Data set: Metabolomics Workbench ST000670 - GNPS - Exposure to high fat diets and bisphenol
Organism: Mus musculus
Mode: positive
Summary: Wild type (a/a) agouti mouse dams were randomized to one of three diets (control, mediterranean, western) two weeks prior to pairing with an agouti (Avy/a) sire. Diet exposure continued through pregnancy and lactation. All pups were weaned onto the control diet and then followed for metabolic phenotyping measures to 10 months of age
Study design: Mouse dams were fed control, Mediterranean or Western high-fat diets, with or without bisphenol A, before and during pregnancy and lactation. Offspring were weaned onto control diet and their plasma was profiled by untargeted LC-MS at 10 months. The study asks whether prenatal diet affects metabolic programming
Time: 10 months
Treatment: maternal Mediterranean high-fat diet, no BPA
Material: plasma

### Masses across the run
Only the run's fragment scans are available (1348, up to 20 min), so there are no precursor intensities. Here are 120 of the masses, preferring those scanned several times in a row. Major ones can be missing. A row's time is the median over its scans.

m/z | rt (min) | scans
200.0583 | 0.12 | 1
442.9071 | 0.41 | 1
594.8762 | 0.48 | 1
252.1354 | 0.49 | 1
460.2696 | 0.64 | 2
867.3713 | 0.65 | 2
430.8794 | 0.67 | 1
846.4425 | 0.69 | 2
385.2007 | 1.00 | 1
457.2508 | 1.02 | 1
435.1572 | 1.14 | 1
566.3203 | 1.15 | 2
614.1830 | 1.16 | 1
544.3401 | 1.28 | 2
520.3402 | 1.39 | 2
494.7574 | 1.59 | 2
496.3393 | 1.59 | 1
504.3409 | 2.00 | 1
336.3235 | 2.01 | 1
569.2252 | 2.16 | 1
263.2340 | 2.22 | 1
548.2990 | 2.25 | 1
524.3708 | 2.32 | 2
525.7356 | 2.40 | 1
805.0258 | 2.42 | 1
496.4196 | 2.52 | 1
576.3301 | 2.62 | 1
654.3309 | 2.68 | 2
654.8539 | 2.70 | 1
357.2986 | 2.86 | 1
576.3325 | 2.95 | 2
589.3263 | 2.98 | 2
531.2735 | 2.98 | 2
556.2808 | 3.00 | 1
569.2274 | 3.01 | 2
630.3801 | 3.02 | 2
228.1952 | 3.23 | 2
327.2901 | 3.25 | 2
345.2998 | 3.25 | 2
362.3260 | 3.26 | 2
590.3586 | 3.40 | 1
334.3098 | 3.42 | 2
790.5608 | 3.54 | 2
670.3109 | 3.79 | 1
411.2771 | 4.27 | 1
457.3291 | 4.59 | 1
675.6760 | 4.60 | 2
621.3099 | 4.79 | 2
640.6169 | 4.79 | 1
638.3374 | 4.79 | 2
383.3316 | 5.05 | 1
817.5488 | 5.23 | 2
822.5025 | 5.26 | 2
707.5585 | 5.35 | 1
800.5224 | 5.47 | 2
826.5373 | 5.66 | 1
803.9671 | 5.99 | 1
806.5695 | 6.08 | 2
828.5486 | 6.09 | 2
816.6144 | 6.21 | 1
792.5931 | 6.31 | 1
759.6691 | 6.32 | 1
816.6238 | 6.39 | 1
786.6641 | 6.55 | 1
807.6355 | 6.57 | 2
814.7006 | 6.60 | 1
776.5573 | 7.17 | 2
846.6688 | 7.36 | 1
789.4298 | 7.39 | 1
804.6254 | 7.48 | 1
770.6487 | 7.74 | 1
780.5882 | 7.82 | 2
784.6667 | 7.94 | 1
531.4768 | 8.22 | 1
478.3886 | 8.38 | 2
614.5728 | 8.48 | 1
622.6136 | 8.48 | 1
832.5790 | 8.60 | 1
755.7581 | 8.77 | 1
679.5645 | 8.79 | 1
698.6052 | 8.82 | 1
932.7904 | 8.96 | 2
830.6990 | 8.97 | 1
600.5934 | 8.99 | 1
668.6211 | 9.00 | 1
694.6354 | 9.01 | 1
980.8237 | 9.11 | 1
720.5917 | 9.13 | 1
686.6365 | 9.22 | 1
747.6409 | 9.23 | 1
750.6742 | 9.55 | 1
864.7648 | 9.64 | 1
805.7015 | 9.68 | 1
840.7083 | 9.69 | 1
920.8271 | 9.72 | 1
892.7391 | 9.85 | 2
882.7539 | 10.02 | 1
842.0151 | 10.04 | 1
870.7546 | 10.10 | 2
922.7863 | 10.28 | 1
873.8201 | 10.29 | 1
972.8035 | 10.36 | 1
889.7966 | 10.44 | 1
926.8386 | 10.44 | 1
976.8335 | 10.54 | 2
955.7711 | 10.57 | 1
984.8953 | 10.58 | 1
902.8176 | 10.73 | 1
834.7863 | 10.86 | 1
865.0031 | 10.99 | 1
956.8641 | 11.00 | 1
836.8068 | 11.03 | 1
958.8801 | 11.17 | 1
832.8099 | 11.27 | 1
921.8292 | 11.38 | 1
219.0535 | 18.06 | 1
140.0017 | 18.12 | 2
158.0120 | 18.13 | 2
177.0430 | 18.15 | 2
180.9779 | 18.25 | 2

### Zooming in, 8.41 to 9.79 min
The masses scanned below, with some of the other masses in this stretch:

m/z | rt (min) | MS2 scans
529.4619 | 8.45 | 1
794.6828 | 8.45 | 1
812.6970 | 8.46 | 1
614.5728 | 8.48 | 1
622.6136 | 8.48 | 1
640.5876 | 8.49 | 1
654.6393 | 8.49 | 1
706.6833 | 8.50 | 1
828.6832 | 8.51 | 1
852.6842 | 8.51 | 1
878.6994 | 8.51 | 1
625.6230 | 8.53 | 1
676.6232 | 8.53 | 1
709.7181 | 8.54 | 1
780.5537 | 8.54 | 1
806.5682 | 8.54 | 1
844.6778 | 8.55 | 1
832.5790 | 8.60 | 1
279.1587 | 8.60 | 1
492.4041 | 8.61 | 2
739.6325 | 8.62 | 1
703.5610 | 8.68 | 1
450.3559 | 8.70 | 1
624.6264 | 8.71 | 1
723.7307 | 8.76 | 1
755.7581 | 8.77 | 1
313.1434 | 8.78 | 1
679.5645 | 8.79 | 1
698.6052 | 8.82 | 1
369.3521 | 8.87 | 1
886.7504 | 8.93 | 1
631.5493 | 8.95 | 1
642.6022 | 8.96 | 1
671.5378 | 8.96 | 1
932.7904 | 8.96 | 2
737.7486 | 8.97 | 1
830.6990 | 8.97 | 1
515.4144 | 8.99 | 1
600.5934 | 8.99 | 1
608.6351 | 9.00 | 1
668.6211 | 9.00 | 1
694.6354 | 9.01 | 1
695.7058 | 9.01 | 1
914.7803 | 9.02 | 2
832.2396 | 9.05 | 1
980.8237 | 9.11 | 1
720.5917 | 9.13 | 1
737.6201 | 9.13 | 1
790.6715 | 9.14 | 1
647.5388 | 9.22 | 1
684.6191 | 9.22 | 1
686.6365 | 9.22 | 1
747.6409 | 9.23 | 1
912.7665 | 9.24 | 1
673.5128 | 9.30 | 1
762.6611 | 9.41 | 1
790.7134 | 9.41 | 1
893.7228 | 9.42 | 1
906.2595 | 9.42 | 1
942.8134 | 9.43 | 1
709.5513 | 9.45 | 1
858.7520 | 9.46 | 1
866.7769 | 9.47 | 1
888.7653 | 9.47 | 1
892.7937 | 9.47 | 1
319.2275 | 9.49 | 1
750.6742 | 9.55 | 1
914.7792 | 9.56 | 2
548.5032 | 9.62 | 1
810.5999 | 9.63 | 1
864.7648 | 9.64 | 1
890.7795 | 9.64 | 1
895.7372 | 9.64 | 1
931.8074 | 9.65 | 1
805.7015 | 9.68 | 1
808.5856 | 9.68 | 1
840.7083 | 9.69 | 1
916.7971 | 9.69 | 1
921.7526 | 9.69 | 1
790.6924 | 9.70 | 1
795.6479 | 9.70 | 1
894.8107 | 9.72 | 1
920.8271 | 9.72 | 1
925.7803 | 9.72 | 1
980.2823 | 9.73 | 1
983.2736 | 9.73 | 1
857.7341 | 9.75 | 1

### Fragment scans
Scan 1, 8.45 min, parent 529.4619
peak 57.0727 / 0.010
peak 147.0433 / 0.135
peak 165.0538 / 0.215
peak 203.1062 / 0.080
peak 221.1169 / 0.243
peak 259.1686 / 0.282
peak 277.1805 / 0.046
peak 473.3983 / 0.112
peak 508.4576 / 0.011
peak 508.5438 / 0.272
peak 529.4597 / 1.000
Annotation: [M+H]+ of C35H60O3; a weak lead is CCCCCCCCCCCCCCCCCCOC(=O)C=Cc1cc(C(C)(C)C)c(O)c(C(C)(C)C)c1 or something close to it.
Annotated peaks: 529.4597 = C35H61O3+ (precursor); 473.3983 = C31H53O3+ (C4H8 lost); 277.1805 = C17H25O3+; 259.1686 = C17H23O2+; 221.1169 = C13H17O3+; 203.1062 = C13H15O2+; 165.0538 = C9H9O3+; 147.0433 = C9H7O2+

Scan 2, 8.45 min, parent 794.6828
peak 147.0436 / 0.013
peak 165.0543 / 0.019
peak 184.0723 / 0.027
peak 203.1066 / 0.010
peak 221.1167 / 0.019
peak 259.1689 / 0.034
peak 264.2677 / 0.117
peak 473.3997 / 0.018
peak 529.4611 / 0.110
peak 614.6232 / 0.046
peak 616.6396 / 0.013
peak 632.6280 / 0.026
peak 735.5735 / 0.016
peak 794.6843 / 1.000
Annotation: Tentatively the lipid HexCer 42:1;O2 (C48H93NO8, [M+H-H2O]+).
Annotated peaks: 794.6843 = C48H92NO7+ (precursor); 632.6280 = C46H80+•; 616.6396 = C42H82NO+; 614.6232 = C42H80NO+; 264.2677 = C18H34N+; 259.1689 = C17H23O2+; 221.1167 = C13H17O3+; 203.1066 = C13H15O2+; 165.0543 = C9H9O3+; 147.0436 = C9H7O2+

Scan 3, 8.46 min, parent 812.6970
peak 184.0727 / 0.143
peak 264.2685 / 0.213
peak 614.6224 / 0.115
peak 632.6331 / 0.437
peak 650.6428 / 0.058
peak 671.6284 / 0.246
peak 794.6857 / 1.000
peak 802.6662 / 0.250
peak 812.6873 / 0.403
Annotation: Elutes with scan 2, and together they fit one molecule, C48H93NO8, as [M+H-H2O]+ there and [M+H]+ here. So this ion is probably C48H94NO8+.
Annotated peaks: 794.6857 = C48H92NO7+ (H2O lost); 650.6428 = C42H84NO3+; 632.6331 = C42H82NO2+; 614.6224 = C42H80NO+; 264.2685 = C18H34N+

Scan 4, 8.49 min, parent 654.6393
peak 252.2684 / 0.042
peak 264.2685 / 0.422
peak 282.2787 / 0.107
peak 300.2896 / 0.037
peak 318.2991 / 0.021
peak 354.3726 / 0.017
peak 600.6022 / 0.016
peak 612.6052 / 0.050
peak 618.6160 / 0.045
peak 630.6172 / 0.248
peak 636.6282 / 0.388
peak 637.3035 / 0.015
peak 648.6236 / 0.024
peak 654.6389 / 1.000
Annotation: C41H84NO4+; most likely C41H83NO4 as [M+H]+. No structure assigned. Likely class: Sphingolipids.
Annotated peaks: 654.6389 = C41H84NO4+ (precursor); 636.6282 = C41H82NO3+ (H2O lost); 618.6160 = C41H80NO2+ (2 H2O lost); 354.3726 = C23H48NO+; 318.2991 = C18H40NO3+; 300.2896 = C18H38NO2+; 282.2787 = C18H36NO+; 264.2685 = C18H34N+; 252.2684 = C17H34N+

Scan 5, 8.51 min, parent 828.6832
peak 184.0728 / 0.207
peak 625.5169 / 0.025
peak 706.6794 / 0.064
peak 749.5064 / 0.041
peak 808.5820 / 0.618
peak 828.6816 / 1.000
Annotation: Ion formula probably C48H95NO7P+.

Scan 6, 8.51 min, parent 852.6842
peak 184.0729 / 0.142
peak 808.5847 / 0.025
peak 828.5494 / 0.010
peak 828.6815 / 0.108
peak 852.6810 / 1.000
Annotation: Likely the lipid PC O-42:4 (C50H94NO7P, [M+H]+).
Annotated peaks: 852.6810 = C50H95NO7P+ (precursor); 184.0729 = C5H15NO4P+

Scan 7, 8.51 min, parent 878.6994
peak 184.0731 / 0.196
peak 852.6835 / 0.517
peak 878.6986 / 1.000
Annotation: C52H97NO7P+; most likely C52H96NO7P as [M+H]+. No structure assigned.
Annotated peaks: 878.6986 = C52H97NO7P+ (precursor); 852.6835 = C50H95NO7P+ (C2H2 lost); 184.0731 = C5H15NO4P+

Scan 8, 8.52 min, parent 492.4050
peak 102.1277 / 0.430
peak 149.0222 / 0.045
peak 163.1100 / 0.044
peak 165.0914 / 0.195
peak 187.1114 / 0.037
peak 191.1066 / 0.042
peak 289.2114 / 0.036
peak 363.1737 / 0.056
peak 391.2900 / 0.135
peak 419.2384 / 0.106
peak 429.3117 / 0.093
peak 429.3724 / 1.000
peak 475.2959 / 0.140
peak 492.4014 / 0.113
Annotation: Ion formula probably C30H54NO4+. This scan alone may not settle the call.
Annotated peaks: 492.4014 = C30H54NO4+ (precursor); 429.3724 = C29H49O2+ (CH5NO2 lost); 191.1066 = C12H15O2+; 165.0914 = C10H13O2+; 102.1277 = C6H16N+

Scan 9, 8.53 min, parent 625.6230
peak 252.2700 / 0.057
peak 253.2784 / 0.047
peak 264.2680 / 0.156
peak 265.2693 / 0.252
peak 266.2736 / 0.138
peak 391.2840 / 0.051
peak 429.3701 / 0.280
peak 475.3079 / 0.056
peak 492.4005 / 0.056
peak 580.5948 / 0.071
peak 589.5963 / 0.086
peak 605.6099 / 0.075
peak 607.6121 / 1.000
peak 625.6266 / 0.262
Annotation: Tentatively the lipid Cer 39:1;O2 (C39H77NO3, [M+NH4]+).
Annotated peaks: 625.6266 = C39H81N2O3+ (precursor); 607.6121 = C39H79N2O2+ (H2O lost); 264.2680 = C18H34N+; 252.2700 = C17H34N+

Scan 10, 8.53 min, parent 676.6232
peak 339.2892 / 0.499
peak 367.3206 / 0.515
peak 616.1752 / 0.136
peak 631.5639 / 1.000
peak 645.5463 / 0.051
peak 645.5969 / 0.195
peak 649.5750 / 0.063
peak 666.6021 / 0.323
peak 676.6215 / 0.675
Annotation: Comes out with scan 4, and together they fit one molecule, C41H83NO4, as [M+H]+ there and [M+Na]+ here. Tentatively the lipid Cer 41:0;O3 (C41H83NO4, [M+Na]+). Another ion of the same compound would help confirm this.
Annotated peaks: 676.6215 = C41H83NNaO4+ (precursor); 631.5639 = C39H76NaO4+ (C2H7N lost)

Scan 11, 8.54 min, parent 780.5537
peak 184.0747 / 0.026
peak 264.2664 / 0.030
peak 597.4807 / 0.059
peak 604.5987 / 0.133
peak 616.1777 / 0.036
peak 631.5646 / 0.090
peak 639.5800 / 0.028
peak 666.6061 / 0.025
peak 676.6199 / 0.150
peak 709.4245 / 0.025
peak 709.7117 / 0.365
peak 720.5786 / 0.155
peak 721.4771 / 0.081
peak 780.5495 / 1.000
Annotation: Ion formula probably C44H79NO8P+.

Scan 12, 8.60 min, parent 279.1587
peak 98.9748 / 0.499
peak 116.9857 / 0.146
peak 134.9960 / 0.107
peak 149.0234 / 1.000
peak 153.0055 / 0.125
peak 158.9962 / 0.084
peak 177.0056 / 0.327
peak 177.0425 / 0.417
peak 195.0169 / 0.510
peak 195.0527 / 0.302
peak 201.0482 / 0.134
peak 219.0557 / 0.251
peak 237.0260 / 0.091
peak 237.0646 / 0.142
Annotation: C16H23O4+; most likely C16H22O4 as [M+H]+. No structure assigned. Much of the strong signal is not assigned to this ion.

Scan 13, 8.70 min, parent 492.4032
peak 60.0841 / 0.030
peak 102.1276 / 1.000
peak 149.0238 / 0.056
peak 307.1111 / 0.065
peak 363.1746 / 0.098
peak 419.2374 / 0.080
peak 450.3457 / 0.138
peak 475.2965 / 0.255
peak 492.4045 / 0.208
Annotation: Ion formula probably C30H54NO4+. This scan alone may not settle the call.
Annotated peaks: 492.4045 = C30H54NO4+ (precursor); 149.0238 = C8H5O3+; 102.1276 = C6H16N+

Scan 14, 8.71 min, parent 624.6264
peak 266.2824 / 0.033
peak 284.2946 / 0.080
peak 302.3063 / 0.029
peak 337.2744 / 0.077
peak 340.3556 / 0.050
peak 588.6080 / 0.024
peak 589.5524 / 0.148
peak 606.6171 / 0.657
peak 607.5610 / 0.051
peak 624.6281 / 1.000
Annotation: [M+H]+ of C40H81NO3. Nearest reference: Cer 40:0;O2; the fit is partial. (ceramide).
Annotated peaks: 624.6281 = C40H82NO3+ (precursor); 606.6171 = C40H80NO2+ (H2O lost); 588.6080 = C40H78NO+ (2 H2O lost); 340.3556 = C22H46NO+; 302.3063 = C18H40NO2+; 284.2946 = C18H38NO+; 266.2824 = C18H36N+

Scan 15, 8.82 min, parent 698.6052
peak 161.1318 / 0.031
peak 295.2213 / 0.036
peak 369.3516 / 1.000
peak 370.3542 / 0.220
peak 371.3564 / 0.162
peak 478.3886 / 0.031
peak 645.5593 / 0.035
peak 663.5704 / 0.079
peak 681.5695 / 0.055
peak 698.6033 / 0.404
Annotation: C45H80NO4+; most likely C45H76O4 as [M+NH4]+. No structure assigned. Likely class: Steroids and steroid derivatives.
Annotated peaks: 698.6033 = C45H80NO4+ (precursor); 663.5704 = C45H75O3+ (H2O + NH3 lost); 369.3516 = C27H45+

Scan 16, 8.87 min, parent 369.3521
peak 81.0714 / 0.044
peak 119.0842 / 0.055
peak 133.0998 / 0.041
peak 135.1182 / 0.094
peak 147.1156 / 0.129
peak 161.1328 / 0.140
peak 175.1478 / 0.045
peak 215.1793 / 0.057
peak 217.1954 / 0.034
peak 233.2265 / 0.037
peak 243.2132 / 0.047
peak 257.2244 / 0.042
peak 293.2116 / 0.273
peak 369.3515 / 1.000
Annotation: The ion is C27H45+. This scan alone may not settle the call.

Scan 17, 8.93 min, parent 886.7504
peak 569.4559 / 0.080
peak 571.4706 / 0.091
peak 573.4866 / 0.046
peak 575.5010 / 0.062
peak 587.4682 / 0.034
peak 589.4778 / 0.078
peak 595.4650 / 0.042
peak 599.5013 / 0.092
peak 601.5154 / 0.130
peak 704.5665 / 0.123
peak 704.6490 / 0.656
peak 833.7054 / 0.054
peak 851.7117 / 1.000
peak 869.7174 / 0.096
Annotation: Ion formula probably C55H100NO7+.
Annotated peaks: 869.7174 = C55H97O7+ (NH3 lost); 851.7117 = C55H95O6+ (H2O + NH3 lost); 833.7054 = C55H93O5+ (2 H2O + NH3 lost); 704.6490 = C49H84O2+•; 601.5154 = C39H69O4+; 599.5013 = C39H67O4+; 575.5010 = C37H67O4+; 573.4866 = C37H65O4+; 571.4706 = C37H63O4+; 569.4559 = C37H61O4+

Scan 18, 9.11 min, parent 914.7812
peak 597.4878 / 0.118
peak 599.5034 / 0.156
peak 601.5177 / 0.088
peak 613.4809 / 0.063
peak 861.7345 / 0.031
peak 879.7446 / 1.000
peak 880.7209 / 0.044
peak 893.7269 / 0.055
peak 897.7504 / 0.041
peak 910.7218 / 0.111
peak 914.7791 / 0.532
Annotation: Ion formula probably C57H104NO7+.
Annotated peaks: 914.7791 = C57H104NO7+ (precursor); 897.7504 = C57H101O7+ (NH3 lost); 879.7446 = C57H99O6+ (H2O + NH3 lost); 613.4809 = C39H65O5+; 601.5177 = C39H69O4+; 599.5034 = C39H67O4+; 597.4878 = C39H65O4+

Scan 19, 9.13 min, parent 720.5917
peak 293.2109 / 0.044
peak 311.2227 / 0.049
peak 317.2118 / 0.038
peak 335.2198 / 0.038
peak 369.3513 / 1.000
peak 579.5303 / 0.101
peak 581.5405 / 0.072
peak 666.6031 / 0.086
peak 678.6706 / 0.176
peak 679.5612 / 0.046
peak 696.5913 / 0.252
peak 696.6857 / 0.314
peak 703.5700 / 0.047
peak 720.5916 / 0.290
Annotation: [M+NH4]+ of C47H74O4, probably CCCCCC(O)C=CC1C(=O)C=CC1CC=CCCCC(=O)OC1CCC2(C)C(=CCC3C2CCC2(C)C(C(C)CCCC(C)C)CCC32)C1. Likely class: Steroids and steroid derivatives.
Candidates for C47H74O4 [M+NH4]+, with the chance of each: CCCCCC(O)C=CC1C(=O)C=CC1CC=CCCCC(=O)OC1CCC2(C)C(=CCC3C2CCC2(C)C(C(C)CCCC(C)C)CCC32)C1: 73%; other: 27%
Annotated peaks: 720.5916 = C47H78NO4+ (precursor); 703.5700 = C47H75O4+ (NH3 lost); 369.3513 = C27H45+; 311.2227 = C18H31O4+; 293.2109 = C18H29O3+

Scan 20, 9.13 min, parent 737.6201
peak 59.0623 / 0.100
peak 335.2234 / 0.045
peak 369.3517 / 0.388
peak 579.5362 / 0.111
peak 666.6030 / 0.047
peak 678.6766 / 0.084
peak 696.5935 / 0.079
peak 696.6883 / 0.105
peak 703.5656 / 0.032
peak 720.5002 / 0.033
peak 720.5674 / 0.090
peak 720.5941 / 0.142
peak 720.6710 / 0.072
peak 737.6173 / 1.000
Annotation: Ion formula probably C47H81N2O4+. Another ion of the same compound would help confirm this.
Annotated peaks: 737.6173 = C47H81N2O4+ (precursor); 720.5941 = C47H78NO4+ (NH3 lost); 696.5935 = C45H78NO4+ (C2H3N lost); 666.6030 = C44H78N2O2+•; 579.5362 = C37H71O4+; 369.3517 = C27H45+; 335.2234 = C20H31O4+

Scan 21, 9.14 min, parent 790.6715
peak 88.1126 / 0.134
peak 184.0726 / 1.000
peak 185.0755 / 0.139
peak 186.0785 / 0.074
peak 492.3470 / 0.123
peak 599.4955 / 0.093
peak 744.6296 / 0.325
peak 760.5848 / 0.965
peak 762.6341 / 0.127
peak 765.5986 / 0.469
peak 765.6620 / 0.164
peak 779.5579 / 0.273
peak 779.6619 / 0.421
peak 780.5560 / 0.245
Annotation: [M+H]+ of PC O-37:0, C45H92NO7P (rule-based lipid annotation).
Annotated peaks: 762.6341 = C43H89NO7P+ (C2H4 lost); 744.6296 = C43H87NO6P+ (C2H6O lost); 492.3470 = C25H51NO6P+; 184.0726 = C5H15NO4P+; 88.1126 = C5H14N+

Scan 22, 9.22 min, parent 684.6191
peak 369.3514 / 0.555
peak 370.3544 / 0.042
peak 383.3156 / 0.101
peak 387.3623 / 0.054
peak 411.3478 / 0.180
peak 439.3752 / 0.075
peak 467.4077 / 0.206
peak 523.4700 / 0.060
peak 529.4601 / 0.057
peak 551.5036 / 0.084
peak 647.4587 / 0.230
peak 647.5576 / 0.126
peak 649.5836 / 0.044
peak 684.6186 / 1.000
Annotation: Ion formula probably C41H82NO6+.
Annotated peaks: 684.6186 = C41H82NO6+ (precursor); 551.5036 = C35H67O4+; 523.4700 = C33H63O4+; 467.4077 = C29H55O4+; 439.3752 = C27H51O4+; 411.3478 = C25H47O4+; 383.3156 = C23H43O4+; 369.3514 = C27H45+

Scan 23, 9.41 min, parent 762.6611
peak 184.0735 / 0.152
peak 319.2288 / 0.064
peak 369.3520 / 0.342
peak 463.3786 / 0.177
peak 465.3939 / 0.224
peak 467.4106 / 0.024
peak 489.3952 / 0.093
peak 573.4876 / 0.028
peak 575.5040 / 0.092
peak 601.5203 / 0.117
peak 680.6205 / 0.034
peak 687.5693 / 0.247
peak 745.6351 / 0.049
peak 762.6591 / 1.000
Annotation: Lipid: TG 44:3 (C47H84O6, [M+NH4]+).
Annotated peaks: 762.6591 = C47H88NO6+ (precursor); 745.6351 = C47H85O6+ (NH3 lost); 680.6205 = C42H82NO5+ (C5H6O lost); 601.5203 = C39H69O4+; 575.5040 = C37H67O4+; 573.4876 = C37H65O4+; 489.3952 = C31H53O4+; 467.4106 = C29H55O4+; 465.3939 = C29H53O4+; 463.3786 = C29H51O4+; 369.3520 = C27H45+

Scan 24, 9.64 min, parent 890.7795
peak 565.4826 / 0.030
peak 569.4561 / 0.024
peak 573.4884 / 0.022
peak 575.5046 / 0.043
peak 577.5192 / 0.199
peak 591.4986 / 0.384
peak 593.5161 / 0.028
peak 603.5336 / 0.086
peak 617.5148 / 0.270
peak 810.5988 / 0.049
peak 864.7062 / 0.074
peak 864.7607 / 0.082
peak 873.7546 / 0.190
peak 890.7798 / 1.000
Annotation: The ion is C55H104NO7+. Likely class: Glycerolipids.
Annotated peaks: 890.7798 = C55H104NO7+ (precursor); 873.7546 = C55H101O7+ (NH3 lost); 864.7607 = C53H102NO7+ (C2H2 lost); 617.5148 = C39H69O5+; 603.5336 = C39H71O4+; 593.5161 = C37H69O5+; 591.4986 = C37H67O5+; 577.5192 = C37H69O4+; 575.5046 = C37H67O4+; 573.4884 = C37H65O4+; 565.4826 = C35H65O5+

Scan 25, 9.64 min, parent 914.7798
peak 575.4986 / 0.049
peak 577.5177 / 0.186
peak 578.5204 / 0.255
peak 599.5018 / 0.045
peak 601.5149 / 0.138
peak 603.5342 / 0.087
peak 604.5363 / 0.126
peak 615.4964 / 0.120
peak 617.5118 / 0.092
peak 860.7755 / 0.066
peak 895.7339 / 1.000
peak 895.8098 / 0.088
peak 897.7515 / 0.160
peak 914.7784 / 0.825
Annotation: The ion is C57H104NO7+.

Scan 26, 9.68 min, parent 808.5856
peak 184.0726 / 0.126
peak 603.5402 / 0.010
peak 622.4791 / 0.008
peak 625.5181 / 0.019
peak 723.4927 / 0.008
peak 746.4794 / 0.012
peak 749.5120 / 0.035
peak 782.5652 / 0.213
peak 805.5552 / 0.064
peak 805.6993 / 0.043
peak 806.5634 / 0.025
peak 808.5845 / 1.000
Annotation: Likely the lipid PC 36:2 (C44H84NO8P, [M+Na]+).
Annotated peaks: 808.5845 = C44H84NNaO8P+ (precursor); 749.5120 = C41H75NaO8P+ (C3H9N lost)

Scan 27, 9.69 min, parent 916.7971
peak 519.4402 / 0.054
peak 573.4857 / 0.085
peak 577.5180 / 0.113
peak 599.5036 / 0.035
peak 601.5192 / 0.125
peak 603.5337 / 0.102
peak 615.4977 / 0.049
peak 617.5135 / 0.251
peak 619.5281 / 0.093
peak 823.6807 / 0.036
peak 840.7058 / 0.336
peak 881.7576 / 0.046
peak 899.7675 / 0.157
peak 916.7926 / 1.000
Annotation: The ion is C57H106NO7+. Likely class: Glycerolipids.
Annotated peaks: 916.7926 = C57H106NO7+ (precursor); 899.7675 = C57H103O7+ (NH3 lost); 881.7576 = C57H101O6+ (H2O + NH3 lost); 619.5281 = C39H71O5+; 617.5135 = C39H69O5+; 615.4977 = C39H67O5+; 603.5337 = C39H71O4+; 601.5192 = C39H69O4+; 599.5036 = C39H67O4+; 577.5180 = C37H69O4+; 573.4857 = C37H65O4+; 519.4402 = C33H59O4+

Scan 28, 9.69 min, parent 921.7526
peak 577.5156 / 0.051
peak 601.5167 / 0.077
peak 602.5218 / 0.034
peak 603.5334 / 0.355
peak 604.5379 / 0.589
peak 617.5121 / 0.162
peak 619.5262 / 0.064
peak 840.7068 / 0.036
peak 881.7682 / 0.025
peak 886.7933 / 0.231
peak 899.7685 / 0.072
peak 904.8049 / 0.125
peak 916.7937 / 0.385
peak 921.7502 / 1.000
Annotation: Ion formula probably C57H102NaO7+.

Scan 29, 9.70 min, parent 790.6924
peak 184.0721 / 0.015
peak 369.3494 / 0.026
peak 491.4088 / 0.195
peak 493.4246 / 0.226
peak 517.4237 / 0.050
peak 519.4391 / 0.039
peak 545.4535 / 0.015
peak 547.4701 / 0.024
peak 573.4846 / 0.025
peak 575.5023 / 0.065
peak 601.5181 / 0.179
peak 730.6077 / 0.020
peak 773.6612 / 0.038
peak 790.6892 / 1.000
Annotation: Level 3: TG 46:3 | C49H88O6 | [M+NH4]+.
Annotated peaks: 790.6892 = C49H92NO6+ (precursor); 773.6612 = C49H89O6+ (NH3 lost); 601.5181 = C39H69O4+; 575.5023 = C37H67O4+; 573.4846 = C37H65O4+; 547.4701 = C35H63O4+; 545.4535 = C35H61O4+; 519.4391 = C33H59O4+; 517.4237 = C33H57O4+; 493.4246 = C31H57O4+; 491.4088 = C31H55O4+; 369.3494 = C27H45+

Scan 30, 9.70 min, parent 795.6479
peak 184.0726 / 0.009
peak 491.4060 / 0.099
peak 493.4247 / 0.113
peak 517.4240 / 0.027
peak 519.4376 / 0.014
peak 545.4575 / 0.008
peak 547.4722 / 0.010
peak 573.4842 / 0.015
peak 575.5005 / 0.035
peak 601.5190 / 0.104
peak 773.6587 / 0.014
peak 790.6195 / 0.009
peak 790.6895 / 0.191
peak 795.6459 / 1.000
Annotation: Comes out with scan 29, and together they fit one molecule, C49H88O6, as [M+NH4]+ there and [M+Na]+ here. The ion is then C49H88NaO6+.
Annotated peaks: 795.6459 = C49H88NaO6+ (precursor); 491.4060 = C29H56NaO4+

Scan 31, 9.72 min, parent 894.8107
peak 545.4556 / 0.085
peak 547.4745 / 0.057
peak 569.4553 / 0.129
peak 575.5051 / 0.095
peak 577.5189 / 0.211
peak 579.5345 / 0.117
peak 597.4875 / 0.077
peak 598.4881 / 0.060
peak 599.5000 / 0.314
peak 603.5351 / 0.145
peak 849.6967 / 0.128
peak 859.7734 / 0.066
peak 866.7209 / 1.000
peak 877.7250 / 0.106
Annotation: Ion formula probably C55H108NO7+.

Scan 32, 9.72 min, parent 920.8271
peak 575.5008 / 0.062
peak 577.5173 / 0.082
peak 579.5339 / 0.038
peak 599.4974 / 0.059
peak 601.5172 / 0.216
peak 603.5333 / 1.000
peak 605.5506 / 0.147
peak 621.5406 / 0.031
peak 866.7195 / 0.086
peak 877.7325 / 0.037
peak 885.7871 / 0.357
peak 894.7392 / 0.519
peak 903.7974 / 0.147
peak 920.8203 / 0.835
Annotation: Losses from the precursor: NH3 to 903.7974, H2O + NH3 to 885.7871. No formula scored well. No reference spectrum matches.

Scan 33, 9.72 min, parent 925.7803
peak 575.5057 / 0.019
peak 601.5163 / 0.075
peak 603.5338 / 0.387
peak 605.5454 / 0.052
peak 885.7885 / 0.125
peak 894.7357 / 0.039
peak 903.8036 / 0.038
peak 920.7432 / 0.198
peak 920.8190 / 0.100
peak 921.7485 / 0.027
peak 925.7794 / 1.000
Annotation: Ion formula probably C57H106NaO7+.
Annotated peaks: 925.7794 = C57H106NaO7+ (precursor); 605.5454 = C37H74NaO4+; 575.5057 = C37H67O4+

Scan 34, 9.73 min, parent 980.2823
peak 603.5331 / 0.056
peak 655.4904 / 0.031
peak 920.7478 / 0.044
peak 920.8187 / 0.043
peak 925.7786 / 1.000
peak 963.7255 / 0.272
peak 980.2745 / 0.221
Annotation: Likely siloxane background ion. This scan alone may not settle the call.

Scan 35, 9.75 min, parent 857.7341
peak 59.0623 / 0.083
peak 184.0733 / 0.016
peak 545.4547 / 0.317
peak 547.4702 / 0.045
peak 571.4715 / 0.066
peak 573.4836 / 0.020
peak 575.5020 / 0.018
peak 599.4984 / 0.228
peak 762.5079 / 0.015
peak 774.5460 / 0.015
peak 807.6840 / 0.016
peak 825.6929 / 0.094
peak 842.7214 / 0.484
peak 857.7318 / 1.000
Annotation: The ion is C53H97N2O6+. Another ion of the same compound would help confirm this.

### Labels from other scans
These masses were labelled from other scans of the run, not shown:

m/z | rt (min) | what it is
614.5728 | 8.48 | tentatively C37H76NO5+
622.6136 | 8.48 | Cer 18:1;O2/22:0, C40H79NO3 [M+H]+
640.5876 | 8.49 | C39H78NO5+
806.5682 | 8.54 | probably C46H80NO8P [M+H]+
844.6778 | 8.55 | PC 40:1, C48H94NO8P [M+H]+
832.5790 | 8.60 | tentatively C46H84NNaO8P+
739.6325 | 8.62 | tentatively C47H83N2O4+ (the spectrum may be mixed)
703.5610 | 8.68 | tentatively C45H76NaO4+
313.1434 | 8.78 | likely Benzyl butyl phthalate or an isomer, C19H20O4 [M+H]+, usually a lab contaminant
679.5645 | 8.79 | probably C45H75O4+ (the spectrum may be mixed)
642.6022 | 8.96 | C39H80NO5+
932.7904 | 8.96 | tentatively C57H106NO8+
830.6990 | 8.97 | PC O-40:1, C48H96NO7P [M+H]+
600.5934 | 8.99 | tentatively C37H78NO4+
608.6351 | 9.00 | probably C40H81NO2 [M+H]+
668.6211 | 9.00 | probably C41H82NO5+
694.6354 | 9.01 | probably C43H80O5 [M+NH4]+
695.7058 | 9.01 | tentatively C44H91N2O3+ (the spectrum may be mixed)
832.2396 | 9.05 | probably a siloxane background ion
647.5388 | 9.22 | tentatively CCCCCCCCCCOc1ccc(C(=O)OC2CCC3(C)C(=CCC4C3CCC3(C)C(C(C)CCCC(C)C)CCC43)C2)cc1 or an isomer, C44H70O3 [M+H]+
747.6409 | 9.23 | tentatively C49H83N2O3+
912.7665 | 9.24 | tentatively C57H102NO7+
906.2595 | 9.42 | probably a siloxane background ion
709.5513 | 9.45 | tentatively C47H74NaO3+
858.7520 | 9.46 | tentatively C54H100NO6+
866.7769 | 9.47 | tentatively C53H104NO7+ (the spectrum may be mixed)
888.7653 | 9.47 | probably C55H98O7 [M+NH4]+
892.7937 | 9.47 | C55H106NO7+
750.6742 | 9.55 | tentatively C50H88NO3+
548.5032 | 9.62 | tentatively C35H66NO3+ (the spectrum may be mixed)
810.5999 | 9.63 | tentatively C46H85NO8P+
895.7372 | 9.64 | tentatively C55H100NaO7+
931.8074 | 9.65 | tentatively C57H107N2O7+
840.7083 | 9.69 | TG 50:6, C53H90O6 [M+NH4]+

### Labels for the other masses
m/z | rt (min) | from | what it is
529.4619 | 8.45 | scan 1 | tentatively CCCCCCCCCCCCCCCCCCOC(=O)C=Cc1cc(C(C)(C)C)c(O)c(C(C)(C)C)c1 or an isomer, C35H60O3 [M+H]+, usually a lab contaminant
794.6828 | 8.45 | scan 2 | tentatively HexCer 42:1;O2, C48H93NO8 [M+H-H2O]+
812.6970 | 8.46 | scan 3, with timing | probably [M+H]+ of the molecule that gives 794.6828 (tentatively HexCer 42:1;O2)
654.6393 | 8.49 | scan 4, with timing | probably [M+H]+ of the molecule that gives 676.6232 (tentatively Cer 41:0;O3)
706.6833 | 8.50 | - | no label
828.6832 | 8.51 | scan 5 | tentatively C48H95NO7P+
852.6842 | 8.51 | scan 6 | likely PC O-42:4, C50H94NO7P [M+H]+
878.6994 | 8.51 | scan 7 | probably C52H96NO7P [M+H]+
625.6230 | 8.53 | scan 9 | tentatively Cer 39:1;O2, C39H77NO3 [M+NH4]+
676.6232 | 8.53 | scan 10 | tentatively Cer 41:0;O3, C41H83NO4 [M+Na]+
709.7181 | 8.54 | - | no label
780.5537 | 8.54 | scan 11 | tentatively C44H79NO8P+
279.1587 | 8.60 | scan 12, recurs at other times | probably C16H22O4 [M+H]+ (the spectrum may be mixed) (perhaps background, or a peak's tail)
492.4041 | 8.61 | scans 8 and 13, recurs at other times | tentatively C30H54NO4+ (perhaps background, or a peak's tail)
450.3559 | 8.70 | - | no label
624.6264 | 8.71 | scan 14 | tentatively Cer 40:0;O2 or an isomer, C40H81NO3 [M+H]+
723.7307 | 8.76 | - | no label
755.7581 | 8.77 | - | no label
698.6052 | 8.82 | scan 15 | probably C45H76O4 [M+NH4]+
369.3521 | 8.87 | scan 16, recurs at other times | probably C27H45+ (perhaps background, or a peak's tail)
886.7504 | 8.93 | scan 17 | tentatively C55H100NO7+
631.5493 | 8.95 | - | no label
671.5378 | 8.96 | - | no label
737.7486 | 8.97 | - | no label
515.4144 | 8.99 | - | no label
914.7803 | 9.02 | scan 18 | tentatively C57H104NO7+
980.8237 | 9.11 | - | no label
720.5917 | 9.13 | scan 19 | likely CCCCCC(O)C=CC1C(=O)C=CC1CC=CCCCC(=O)OC1CCC2(C)C(=CCC3C2CCC2(C)C(C(C)CCCC(C)C)CCC32)C1, C47H74O4 [M+NH4]+
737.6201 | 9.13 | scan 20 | tentatively C47H81N2O4+
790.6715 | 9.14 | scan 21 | PC O-37:0, C45H92NO7P [M+H]+
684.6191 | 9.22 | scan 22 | tentatively C41H82NO6+
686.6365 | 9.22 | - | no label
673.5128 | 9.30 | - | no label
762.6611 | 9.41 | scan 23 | TG 44:3, C47H84O6 [M+NH4]+
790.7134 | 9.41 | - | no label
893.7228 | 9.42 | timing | probably [M+Na]+ of the molecule that gives 888.7653 (C55H98O7)
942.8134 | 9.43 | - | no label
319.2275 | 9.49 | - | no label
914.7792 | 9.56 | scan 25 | probably C57H104NO7+
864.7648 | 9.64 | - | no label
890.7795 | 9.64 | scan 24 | C55H104NO7+
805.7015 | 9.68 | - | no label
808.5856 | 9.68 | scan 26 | likely PC 36:2, C44H84NO8P [M+Na]+
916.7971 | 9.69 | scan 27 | C57H106NO7+
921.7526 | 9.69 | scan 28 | tentatively C57H102NaO7+
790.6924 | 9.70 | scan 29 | TG 46:3, C49H88O6 [M+NH4]+
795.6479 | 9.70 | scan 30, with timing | probably [M+Na]+ of the molecule that gives 790.6924 (TG 46:3)
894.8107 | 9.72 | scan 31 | tentatively C55H108NO7+
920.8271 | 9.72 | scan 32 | no label
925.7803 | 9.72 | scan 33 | tentatively C57H106NaO7+
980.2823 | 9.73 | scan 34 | probably a siloxane background ion
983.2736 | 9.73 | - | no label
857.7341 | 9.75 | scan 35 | probably C53H97N2O6+

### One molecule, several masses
- At 8.45 min, 2 masses probably come from one molecule, tentatively HexCer 42:1;O2 (C48H93NO8): 794.6828 [M+H-H2O]+ and 812.6970 [M+H]+.
- At 8.53 min, 2 masses probably come from one molecule, tentatively Cer 41:0;O3 (C41H83NO4): 676.6232 [M+Na]+ and 654.6393 [M+H]+.
- At 9.47 min, 2 masses probably come from one molecule, C55H98O7: 888.7653 [M+NH4]+ and 893.7228 [M+Na]+.
- At 9.70 min, 2 masses probably come from one molecule, TG 46:3 (C49H88O6): 790.6924 [M+NH4]+ and 795.6479 [M+Na]+.